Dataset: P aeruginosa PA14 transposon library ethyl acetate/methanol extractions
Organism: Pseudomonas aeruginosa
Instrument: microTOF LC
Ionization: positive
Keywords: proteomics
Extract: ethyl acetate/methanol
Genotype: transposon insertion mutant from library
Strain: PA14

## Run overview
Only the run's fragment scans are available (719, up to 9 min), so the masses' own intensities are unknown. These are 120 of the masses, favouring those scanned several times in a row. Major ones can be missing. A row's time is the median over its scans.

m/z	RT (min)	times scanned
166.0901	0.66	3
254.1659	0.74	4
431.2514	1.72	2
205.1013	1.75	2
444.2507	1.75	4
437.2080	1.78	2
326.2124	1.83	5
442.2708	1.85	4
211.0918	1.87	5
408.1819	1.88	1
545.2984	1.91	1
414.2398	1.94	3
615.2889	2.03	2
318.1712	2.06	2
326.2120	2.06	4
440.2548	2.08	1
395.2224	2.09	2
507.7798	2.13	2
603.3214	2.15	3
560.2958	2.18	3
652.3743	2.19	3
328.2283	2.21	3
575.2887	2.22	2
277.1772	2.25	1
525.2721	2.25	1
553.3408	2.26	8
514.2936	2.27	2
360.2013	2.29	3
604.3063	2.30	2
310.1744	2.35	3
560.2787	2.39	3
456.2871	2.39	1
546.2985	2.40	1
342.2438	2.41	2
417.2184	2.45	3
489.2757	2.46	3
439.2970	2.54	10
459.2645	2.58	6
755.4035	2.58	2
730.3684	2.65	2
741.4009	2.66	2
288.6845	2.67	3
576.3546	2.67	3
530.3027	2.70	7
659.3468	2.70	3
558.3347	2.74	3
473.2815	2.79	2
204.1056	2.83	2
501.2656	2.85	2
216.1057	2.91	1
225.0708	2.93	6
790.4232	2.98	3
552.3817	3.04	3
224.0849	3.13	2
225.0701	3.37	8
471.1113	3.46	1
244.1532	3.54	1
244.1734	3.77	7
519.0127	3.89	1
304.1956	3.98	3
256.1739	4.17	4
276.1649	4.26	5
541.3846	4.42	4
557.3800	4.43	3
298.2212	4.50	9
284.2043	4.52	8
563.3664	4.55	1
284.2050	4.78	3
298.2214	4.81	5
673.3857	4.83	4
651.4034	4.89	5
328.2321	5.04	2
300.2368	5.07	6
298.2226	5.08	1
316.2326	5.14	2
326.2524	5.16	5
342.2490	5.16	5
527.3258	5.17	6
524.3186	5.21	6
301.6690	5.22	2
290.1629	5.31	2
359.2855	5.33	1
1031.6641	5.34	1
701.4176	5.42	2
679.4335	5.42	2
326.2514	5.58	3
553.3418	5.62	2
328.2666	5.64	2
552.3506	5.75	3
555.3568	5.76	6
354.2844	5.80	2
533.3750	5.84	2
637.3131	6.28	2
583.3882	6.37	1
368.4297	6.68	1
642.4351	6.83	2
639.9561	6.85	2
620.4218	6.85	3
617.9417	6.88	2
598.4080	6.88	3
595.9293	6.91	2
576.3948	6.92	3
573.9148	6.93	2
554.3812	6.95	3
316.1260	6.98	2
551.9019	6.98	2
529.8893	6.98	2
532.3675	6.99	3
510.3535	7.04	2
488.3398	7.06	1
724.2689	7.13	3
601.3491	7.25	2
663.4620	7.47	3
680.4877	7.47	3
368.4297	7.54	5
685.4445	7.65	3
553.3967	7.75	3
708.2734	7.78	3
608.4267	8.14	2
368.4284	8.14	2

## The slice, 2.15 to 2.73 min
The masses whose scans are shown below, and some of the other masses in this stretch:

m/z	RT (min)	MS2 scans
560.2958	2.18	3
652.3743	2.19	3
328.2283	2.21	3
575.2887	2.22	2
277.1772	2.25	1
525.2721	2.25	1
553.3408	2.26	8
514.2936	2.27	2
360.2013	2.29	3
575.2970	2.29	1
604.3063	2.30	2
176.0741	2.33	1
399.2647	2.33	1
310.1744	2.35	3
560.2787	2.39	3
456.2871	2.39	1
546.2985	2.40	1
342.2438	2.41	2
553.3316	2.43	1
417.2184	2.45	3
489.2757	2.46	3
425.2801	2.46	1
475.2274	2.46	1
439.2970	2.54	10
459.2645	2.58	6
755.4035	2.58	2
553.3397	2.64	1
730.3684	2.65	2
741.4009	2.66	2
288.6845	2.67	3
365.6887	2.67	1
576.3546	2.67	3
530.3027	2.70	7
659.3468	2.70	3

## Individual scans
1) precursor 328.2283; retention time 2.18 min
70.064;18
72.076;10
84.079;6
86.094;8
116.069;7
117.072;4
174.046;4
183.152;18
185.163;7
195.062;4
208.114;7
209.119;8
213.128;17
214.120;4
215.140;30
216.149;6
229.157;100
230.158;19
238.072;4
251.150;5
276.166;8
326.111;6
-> Tentative composition C21H30NO2+. The call may need more than this one scan. (p = 0.59).
Peak formulas, by exact mass: 229.157 C16H21O+ loss of C5H9NO; 214.120 C14H16NO+; 213.128 C15H17O+; 116.069 C5H10NO2+; 84.079 C5H10N+; 70.064 C4H8N+
Structure candidates for C21H29NO2 [M+H]+, most likely first: 1-hydroxy-3-methyl-2-[(E)-undec-2-enyl]quinolin-4-one, CCCCCCCCC=CCc1c(C)c(=O)c2ccccc2n1O (6%); CCCCCCC=CCCCCc1cc(O)c2ccccc2[n+]1[O-] (in silico) (6%); not listed (88%)

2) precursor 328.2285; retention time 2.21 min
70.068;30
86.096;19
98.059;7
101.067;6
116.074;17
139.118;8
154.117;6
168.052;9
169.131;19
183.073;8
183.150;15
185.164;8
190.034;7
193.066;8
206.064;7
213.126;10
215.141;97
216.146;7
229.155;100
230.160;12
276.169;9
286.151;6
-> Tentative composition C21H30NO2+. The call may need more than this one scan. Much of the strong signal is not assigned to this ion.

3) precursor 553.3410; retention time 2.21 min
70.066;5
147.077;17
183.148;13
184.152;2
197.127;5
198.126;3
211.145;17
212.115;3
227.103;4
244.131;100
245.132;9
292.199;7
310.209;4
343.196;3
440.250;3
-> Tentatively CC(C)CC(N)C(=O)N1CCCC1C(=O)NC(C(=O)N1CCCC1C(=O)NC(CCC(N)=O)C(=O)O)C(C)C or a related isomer (C26H44N6O7, [M+H]+). (p = 0.53).
Peak formulas, by exact mass: 211.145 C11H19N2O2+; 183.148 C10H19N2O+; 147.077 C5H11N2O3+; 70.066 C4H8N+

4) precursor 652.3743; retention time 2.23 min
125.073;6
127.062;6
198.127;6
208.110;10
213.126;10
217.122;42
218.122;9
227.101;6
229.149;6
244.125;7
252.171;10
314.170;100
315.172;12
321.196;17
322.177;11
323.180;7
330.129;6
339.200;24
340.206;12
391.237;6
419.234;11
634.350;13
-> Likely formula C30H49N7O9 ([M+H]+, ion C30H50N7O9+). (p = 0.83). Likely class: Polypeptides.
Peak formulas, by exact mass: 634.350 C30H48N7O8+ loss of H2O; 252.171 C13H22N3O2+; 244.125 C5H18N5O6+; 198.127 C14H16N+; 127.062 C4H7N4O+; 125.073 C6H9N2O+
Structure candidates for C30H49N7O9 [M+H]+, most likely first: CC(C)CC(NC(=O)C1CCCN1C(=O)C(N)CCC(N)=O)C(=O)N1CCCC1C(=O)N1CCCC1C(=O)NC(C(=O)O)C(C)O (in silico) (13%); not listed (87%)

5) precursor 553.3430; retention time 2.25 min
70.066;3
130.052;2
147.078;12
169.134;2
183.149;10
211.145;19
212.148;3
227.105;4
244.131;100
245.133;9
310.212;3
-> Tentatively CC(C)CC(N)C(=O)N1CCCC1C(=O)NC(C(=O)N1CCCC1C(=O)NC(CCC(N)=O)C(=O)O)C(C)C or a related isomer (C26H44N6O7, [M+H]+). (p = 0.54).
Peak formulas, by exact mass: 211.145 C11H19N2O2+; 183.149 C10H19N2O+; 147.078 C5H11N2O3+

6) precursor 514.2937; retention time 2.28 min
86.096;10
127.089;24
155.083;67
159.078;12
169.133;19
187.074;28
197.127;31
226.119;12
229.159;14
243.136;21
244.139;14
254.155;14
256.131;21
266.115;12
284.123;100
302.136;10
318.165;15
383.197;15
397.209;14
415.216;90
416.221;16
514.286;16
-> Likely formula C23H39N5O8 ([M+H]+, ion C23H40N5O8+). This scan alone may not settle the call. (p = 0.82).
Peak formulas, by exact mass: 514.286 precursor; 415.216 C18H31N4O7+ loss of C5H9NO; 397.209 C18H29N4O6+; 302.136 C12H20N3O6+; 254.155 C17H20NO+; 244.139 C9H18N5O3+; 229.159 C16H21O+; 226.119 C10H16N3O3+; 197.127 C10H17N2O2+; 169.133 C9H17N2O+; 159.078 C6H11N2O3+; 155.083 C7H11N2O2+; 86.096 C5H12N+

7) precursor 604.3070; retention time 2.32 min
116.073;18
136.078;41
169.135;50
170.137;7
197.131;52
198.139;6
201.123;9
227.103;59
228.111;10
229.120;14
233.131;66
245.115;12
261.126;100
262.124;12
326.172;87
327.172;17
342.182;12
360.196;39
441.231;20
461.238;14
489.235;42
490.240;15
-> Likely beta-casochemotide-1, CC(C)C(NC(=O)C1CCCN1C(=O)C(N)Cc1ccc(O)cc1)C(=O)NC(CCC(=O)O)C(=O)N1CCCC1C(=O)O or a close isomer (C29H41N5O9, [M+H]+). (p = 0.74).
Peak formulas, by exact mass: 489.235 C24H33N4O7+; 342.182 C19H24N3O3+; 262.124 C18H16NO+; 227.103 C10H15N2O4+; 201.123 C9H17N2O3+; 169.135 C9H17N2O+

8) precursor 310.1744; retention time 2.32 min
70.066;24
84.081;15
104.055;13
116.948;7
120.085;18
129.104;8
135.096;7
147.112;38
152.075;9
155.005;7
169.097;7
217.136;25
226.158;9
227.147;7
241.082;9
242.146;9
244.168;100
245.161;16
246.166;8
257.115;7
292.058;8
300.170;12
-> Tentative composition C19H21FN3+. This scan alone may not settle the call. Much of the strong signal is not assigned to this ion.

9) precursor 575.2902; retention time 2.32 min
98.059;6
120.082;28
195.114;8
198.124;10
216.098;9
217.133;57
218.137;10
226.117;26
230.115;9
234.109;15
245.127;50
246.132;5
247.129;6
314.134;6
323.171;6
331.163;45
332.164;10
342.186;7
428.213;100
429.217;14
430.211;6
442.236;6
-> Tentatively NC(=O)CCC(NC(=O)C1CCCN1C(=O)C1CCCN1C(=O)C(N)Cc1ccccc1)C(=O)NC(CO)C(=O)O or a related isomer (C27H38N6O8, [M+H]+). This scan alone may not settle the call. (p = 0.54).
Peak formulas, by exact mass: 442.236 C24H32N3O5+; 314.134 C13H20N3O6+; 234.109 C8H16N3O5+; 230.115 C9H16N3O4+; 217.133 C13H17N2O+; 216.098 C8H14N3O4+; 198.124 C9H16N3O2+; 120.082 C8H10N+; 98.059 C5H8NO+

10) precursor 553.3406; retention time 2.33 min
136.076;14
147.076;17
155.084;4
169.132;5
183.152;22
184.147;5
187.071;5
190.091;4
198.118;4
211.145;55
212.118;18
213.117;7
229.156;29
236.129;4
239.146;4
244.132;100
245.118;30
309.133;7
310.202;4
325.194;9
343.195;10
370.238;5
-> Likely formula C26H44N6O7 ([M+H]+, ion C26H45N6O7+). This scan alone may not settle the call. (p = 0.87).
Peak formulas, by exact mass: 370.238 C23H32NO3+; 325.194 C13H29N2O7+; 310.202 C17H28NO4+; 239.146 C6H19N6O4+; 236.129 C13H18NO3+; 229.156 C11H21N2O3+; 213.117 C5H17N4O5+; 212.118 C13H14N3+; 211.145 C11H19N2O2+; 190.091 C5H12N5O3+; 169.132 C9H17N2O+; 155.084 C12H11+; 147.076 C5H11N2O3+; 136.076 C8H10NO+

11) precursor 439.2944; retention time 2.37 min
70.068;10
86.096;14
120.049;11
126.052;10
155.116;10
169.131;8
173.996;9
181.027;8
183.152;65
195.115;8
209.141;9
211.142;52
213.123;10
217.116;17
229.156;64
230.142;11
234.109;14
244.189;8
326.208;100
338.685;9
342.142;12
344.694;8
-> Tentative composition C22H39N4O5+. (p = 0.56).
Peak formulas, by exact mass: 244.189 C13H26NO3+; 234.109 C8H16N3O5+; 213.123 C10H17N2O3+; 195.115 C15H15+; 155.116 C8H15N2O+; 86.096 C5H12N+
Structure candidates for C22H38N4O5 [M+H]+, most likely first: CC(C)CC(N)C(=O)N1CCCC1C(=O)N1CCCC1C(=O)NC(CC(C)C)C(=O)O (5%); CCC(C)C(N)C(=O)N1CCCC1C(=O)N1CCCC1C(=O)NC(C(=O)O)C(C)CC (in silico) (4%); CCC(C)C(NC(=O)C1CCCN1C(=O)C1CCCN1C(=O)C(N)CC(C)C)C(=O)O (in silico) (3%); not listed (88%)

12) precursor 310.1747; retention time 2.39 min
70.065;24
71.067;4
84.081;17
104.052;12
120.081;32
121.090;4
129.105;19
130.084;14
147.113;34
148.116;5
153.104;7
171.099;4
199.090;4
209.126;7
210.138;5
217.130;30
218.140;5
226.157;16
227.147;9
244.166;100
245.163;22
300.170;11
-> Tentative composition C19H21FN3+. This scan alone may not settle the call. Much of the strong signal is not assigned to this ion.

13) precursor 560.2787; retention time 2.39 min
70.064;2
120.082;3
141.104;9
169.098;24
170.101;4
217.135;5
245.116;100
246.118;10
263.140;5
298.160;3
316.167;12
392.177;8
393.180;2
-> Likely CC(N)C(=O)N1CCCC1C(=O)NC(Cc1ccccc1)C(=O)N1CCCC1C(=O)NC(CCC(=O)O)C(=O)O or a close isomer (C27H37N5O8, [M+H]+). (p = 0.77).
Peak formulas, by exact mass: 217.135 C13H17N2O+; 169.098 C8H13N2O2+; 141.104 C7H13N2O+

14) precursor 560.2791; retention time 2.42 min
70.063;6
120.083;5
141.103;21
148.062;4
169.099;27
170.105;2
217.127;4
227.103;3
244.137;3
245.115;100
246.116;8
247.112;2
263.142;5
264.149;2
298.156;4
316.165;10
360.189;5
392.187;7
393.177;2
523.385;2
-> Likely CC(N)C(=O)N1CCCC1C(=O)NC(Cc1ccccc1)C(=O)N1CCCC1C(=O)NC(CCC(=O)O)C(=O)O or a close isomer (C27H37N5O8, [M+H]+). (p = 0.76). Likely class: Polypeptides.
Peak formulas, by exact mass: 392.187 C24H26NO4+; 263.142 C19H19O+; 169.099 C8H13N2O2+; 141.103 C7H13N2O+

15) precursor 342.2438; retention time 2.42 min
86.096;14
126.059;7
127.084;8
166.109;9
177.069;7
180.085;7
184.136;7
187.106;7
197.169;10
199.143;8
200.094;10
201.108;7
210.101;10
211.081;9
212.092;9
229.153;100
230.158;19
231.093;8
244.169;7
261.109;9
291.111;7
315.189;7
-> Tentative composition C22H32NO2+. This scan alone may not settle the call. Much of the strong signal is not assigned to this ion.

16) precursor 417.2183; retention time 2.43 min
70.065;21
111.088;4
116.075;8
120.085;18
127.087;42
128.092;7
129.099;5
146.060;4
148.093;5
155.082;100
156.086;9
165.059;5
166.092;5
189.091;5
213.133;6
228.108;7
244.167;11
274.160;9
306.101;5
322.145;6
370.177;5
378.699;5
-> Likely formula C21H28N4O5 ([M+H]+, ion C21H29N4O5+). (p = 0.83). Likely class: Polypeptides. This scan alone may not settle the call.
Peak formulas, by exact mass: 370.177 C20H24N3O4+ loss of CH5NO; 322.145 C20H20NO3+; 274.160 C20H20N+; 213.133 C9H17N4O2+; 189.091 C12H13O2+; 155.082 C7H11N2O2+; 146.060 C9H8NO+; 127.087 C6H11N2O+; 70.065 C4H8N+
Structure candidates for C21H28N4O5 [M+H]+, most likely first: NCC(=O)N1CCCC1C(=O)NC(Cc1ccccc1)C(=O)N1CCCC1C(=O)O (in silico) (12%); not listed (88%)

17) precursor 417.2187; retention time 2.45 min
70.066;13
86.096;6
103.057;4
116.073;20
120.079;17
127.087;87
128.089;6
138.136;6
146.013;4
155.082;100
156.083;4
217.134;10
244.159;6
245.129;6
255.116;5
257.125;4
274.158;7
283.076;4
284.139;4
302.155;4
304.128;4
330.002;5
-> Tentative composition C21H29N4O5+. This scan alone may not settle the call. (p = 0.72).
Peak formulas, by exact mass: 304.128 C15H18N3O4+; 245.129 C14H17N2O2+; 217.134 C13H17N2O+; 155.082 C7H11N2O2+; 127.087 C6H11N2O+; 120.079 C8H10N+; 86.096 C5H12N+; 70.066 C4H8N+
Structure candidates for C21H28N4O5 [M+H]+, most likely first: NC(Cc1ccccc1)C(=O)N1CCCC1C(=O)NCC(=O)N1CCCC1C(=O)O (20%); NCC(=O)N1CCCC1C(=O)NC(Cc1ccccc1)C(=O)N1CCCC1C(=O)O (in silico) (4%); not listed (76%)

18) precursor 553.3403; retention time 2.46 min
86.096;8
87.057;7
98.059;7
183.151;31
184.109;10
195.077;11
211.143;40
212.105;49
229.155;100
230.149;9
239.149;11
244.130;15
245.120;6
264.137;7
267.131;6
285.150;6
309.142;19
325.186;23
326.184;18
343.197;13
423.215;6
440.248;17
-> Likely formula C26H44N6O7 ([M+H]+, ion C26H45N6O7+). This scan alone may not settle the call. (p = 0.71).
Peak formulas, by exact mass: 440.248 C20H34N5O6+; 423.215 C21H31N2O7+; 326.184 C14H24N5O4+; 267.131 C8H19N4O6+; 244.130 C10H18N3O4+; 230.149 C10H20N3O3+; 229.155 C11H21N2O3+; 211.143 C11H19N2O2+; 195.077 C9H11N2O3+; 98.059 C5H8NO+; 87.057 C3H7N2O+; 86.096 C5H12N+

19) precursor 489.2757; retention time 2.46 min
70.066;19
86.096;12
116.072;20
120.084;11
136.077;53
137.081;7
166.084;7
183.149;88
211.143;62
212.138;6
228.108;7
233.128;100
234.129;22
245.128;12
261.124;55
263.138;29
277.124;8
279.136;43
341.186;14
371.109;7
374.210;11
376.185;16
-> Tentatively CC(C)CC(N)C(=O)N1CCCC1C(=O)NC(Cc1ccc(O)cc1)C(=O)N1CCCC1C(=O)O or a related isomer (C25H36N4O6, [M+H]+). This scan alone may not settle the call. (p = 0.50).
Peak formulas, by exact mass: 376.185 C19H26N3O5+; 245.128 C14H17N2O2+; 233.128 C13H17N2O2+; 212.138 C10H18N3O2+; 211.143 C11H19N2O2+; 183.149 C10H19N2O+; 136.077 C8H10NO+; 116.072 C5H10NO2+; 86.096 C5H12N+; 70.066 C4H8N+
Structure candidates for C25H36N4O6 [M+H]+, most likely first: CC(C)CC(N)C(=O)N1CCCC1C(=O)NC(Cc1ccc(O)cc1)C(=O)N1CCCC1C(=O)O (24%); CCC(C)C(N)C(=O)N1CCCC1C(=O)NC(Cc1ccc(O)cc1)C(=O)N1CCCC1C(=O)O (in silico) (4%); not listed (72%)

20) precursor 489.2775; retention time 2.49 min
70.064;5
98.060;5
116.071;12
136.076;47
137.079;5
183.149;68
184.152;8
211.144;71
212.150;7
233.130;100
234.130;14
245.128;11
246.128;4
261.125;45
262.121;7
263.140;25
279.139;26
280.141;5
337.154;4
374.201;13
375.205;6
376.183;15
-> Likely formula C25H36N4O6 ([M+H]+, ion C25H37N4O6+). This scan alone may not settle the call. (p = 0.79).
Peak formulas, by exact mass: 376.183 C19H26N3O5+; 337.154 C15H21N4O5+; 279.139 C19H19O2+; 246.128 C18H16N+; 245.128 C14H17N2O2+; 234.130 C17H16N+; 211.144 C11H19N2O2+; 183.149 C10H19N2O+; 136.076 C8H10NO+; 116.071 C5H10NO2+; 98.060 C5H8NO+; 70.064 C4H8N+
Structure candidates for C25H36N4O6 [M+H]+, most likely first: CC(C)CC(N)C(=O)N1CCCC1C(=O)NC(Cc1ccc(O)cc1)C(=O)N1CCCC1C(=O)O (24%); CCC(C)C(N)C(=O)N1CCCC1C(=O)NC(Cc1ccc(O)cc1)C(=O)N1CCCC1C(=O)O (in silico) (4%); not listed (72%)

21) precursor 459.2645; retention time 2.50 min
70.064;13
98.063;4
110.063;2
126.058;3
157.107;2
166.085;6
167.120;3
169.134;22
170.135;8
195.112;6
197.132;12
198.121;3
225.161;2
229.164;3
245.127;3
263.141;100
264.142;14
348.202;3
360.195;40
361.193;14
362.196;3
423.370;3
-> Tentative composition C24H35N4O5+. This scan alone may not settle the call. (p = 0.77).
Peak formulas, by exact mass: 361.193 C23H25N2O2+; 197.132 C15H17+; 195.112 C10H15N2O2+; 169.134 C9H17N2O+; 166.085 C9H12NO2+; 70.064 C4H8N+

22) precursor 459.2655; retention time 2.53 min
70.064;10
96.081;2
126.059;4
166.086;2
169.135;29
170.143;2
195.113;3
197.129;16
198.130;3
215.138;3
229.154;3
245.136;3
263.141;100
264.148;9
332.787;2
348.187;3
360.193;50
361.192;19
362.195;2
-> Tentative composition C24H35N4O5+. This scan alone may not settle the call. (p = 0.70).
Peak formulas, by exact mass: 361.192 C23H25N2O2+; 360.193 C19H26N3O4+ loss of C5H9NO; 264.148 C17H18N3+; 197.129 C10H17N2O2+; 169.135 C9H17N2O+; 70.064 C4H8N+

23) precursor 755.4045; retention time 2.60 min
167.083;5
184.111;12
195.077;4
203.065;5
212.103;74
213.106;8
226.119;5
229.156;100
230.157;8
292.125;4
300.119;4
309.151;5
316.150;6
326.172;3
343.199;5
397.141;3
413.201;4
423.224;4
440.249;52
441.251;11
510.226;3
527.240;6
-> Likely formula C33H54N8O12 ([M+H]+, ion C33H55N8O12+). (p = 0.89).
Peak formulas, by exact mass: 226.119 C10H16N3O3+; 212.103 C9H14N3O3+; 195.077 C9H11N2O3+; 184.111 C13H14N+; 167.083 C8H11N2O2+

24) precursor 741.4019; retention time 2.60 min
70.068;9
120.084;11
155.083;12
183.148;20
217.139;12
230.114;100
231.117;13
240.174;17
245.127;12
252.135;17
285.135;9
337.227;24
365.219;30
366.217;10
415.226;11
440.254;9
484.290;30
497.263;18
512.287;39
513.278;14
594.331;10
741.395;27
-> Tentatively CCC(C)C(NC(=O)C1CCCN1C(=O)CNC(=O)C1CCCN1C(=O)C(N)Cc1ccccc1)C(=O)N1CCCC1C(=O)NC(CC(N)=O)C(=O)O or a related isomer (C36H52N8O9, [M+H]+). (p = 0.60).
Peak formulas, by exact mass: 741.395 precursor; 240.174 C17H22N+; 217.139 C7H17N6O2+

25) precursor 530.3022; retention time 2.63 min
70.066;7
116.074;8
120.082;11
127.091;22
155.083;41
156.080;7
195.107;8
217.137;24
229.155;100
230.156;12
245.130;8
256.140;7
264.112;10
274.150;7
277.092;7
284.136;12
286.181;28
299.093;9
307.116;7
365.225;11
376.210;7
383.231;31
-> Tentatively CCC(C)C(NC(=O)C1CCCN1C(=O)CNC(=O)C1CCCN1C(=O)C(N)Cc1ccccc1)C(=O)O or a related isomer (C27H39N5O6, [M+H]+). (p = 0.52).
Peak formulas, by exact mass: 376.210 C21H30NO5+; 365.225 C23H29N2O2+; 307.116 C16H19O6+; 299.093 C17H15O5+; 286.181 C18H24NO2+; 284.136 C11H18N5O4+; 277.092 C12H13N4O4+; 274.150 C10H20N5O4+; 264.112 C16H14N3O+; 256.140 C10H18N5O3+; 229.155 C11H21N2O3+; 195.107 C5H15N4O4+; 156.080 C11H10N+; 155.083 C7H11N2O2+; 120.082 C8H10N+; 70.066 C4H8N+
Structure candidates for C27H39N5O6 [M+H]+, most likely first: CCC(C)C(NC(=O)C1CCCN1C(=O)CNC(=O)C1CCCN1C(=O)C(N)Cc1ccccc1)C(=O)O (36%); CC(C)CC(NC(=O)C1CCCN1C(=O)CNC(=O)C1CCCN1C(=O)C(N)Cc1ccccc1)C(=O)O (in silico) (8%); CCC(C)C(NC(=O)C1CCCN1C(=O)C(Cc1ccccc1)NC(=O)C1CCCN1C(=O)CN)C(=O)O (4%); not listed (52%)

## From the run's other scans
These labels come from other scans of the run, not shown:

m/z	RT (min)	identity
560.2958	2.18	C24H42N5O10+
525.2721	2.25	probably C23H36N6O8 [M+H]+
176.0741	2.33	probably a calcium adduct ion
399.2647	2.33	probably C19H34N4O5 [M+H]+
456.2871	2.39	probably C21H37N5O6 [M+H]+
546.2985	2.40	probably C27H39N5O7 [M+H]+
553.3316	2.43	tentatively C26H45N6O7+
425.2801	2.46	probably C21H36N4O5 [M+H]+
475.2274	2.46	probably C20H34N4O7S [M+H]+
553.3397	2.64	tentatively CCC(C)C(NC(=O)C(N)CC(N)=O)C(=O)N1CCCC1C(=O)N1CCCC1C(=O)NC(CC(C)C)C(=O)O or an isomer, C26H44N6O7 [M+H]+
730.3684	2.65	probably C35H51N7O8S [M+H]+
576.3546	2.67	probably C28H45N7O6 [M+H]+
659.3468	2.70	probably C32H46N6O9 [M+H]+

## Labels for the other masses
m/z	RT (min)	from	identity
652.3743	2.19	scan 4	probably C30H49N7O9 [M+H]+
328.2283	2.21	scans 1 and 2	tentatively C21H30NO2+
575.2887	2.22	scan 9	tentatively NC(=O)CCC(NC(=O)C1CCCN1C(=O)C1CCCN1C(=O)C(N)Cc1ccccc1)C(=O)NC(CO)C(=O)O or an isomer, C27H38N6O8 [M+H]+
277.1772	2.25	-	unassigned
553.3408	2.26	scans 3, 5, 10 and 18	tentatively CC(C)CC(N)C(=O)N1CCCC1C(=O)NC(C(=O)N1CCCC1C(=O)NC(CCC(N)=O)C(=O)O)C(C)C or an isomer, C26H44N6O7 [M+H]+
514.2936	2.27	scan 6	probably C23H39N5O8 [M+H]+
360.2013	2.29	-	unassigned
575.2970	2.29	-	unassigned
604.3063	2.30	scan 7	likely beta-casochemotide-1 or an isomer, C29H41N5O9 [M+H]+
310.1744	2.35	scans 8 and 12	tentatively C19H21FN3+ (the spectrum may be mixed)
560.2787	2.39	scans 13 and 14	likely CC(N)C(=O)N1CCCC1C(=O)NC(Cc1ccccc1)C(=O)N1CCCC1C(=O)NC(CCC(=O)O)C(=O)O or an isomer, C27H37N5O8 [M+H]+
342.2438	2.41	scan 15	tentatively C22H32NO2+ (the spectrum may be mixed)
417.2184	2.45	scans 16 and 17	probably C21H28N4O5 [M+H]+
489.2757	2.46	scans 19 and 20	tentatively CC(C)CC(N)C(=O)N1CCCC1C(=O)NC(Cc1ccc(O)cc1)C(=O)N1CCCC1C(=O)O or an isomer, C25H36N4O6 [M+H]+
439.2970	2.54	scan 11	tentatively C22H39N4O5+
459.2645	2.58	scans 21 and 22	tentatively C24H35N4O5+
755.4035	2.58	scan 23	probably C33H54N8O12 [M+H]+
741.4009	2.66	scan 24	tentatively CCC(C)C(NC(=O)C1CCCN1C(=O)CNC(=O)C1CCCN1C(=O)C(N)Cc1ccccc1)C(=O)N1CCCC1C(=O)NC(CC(N)=O)C(=O)O or an isomer, C36H52N8O9 [M+H]+
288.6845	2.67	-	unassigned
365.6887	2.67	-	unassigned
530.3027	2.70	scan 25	tentatively CCC(C)C(NC(=O)C1CCCN1C(=O)CNC(=O)C1CCCN1C(=O)C(N)Cc1ccccc1)C(=O)O or an isomer, C27H39N5O6 [M+H]+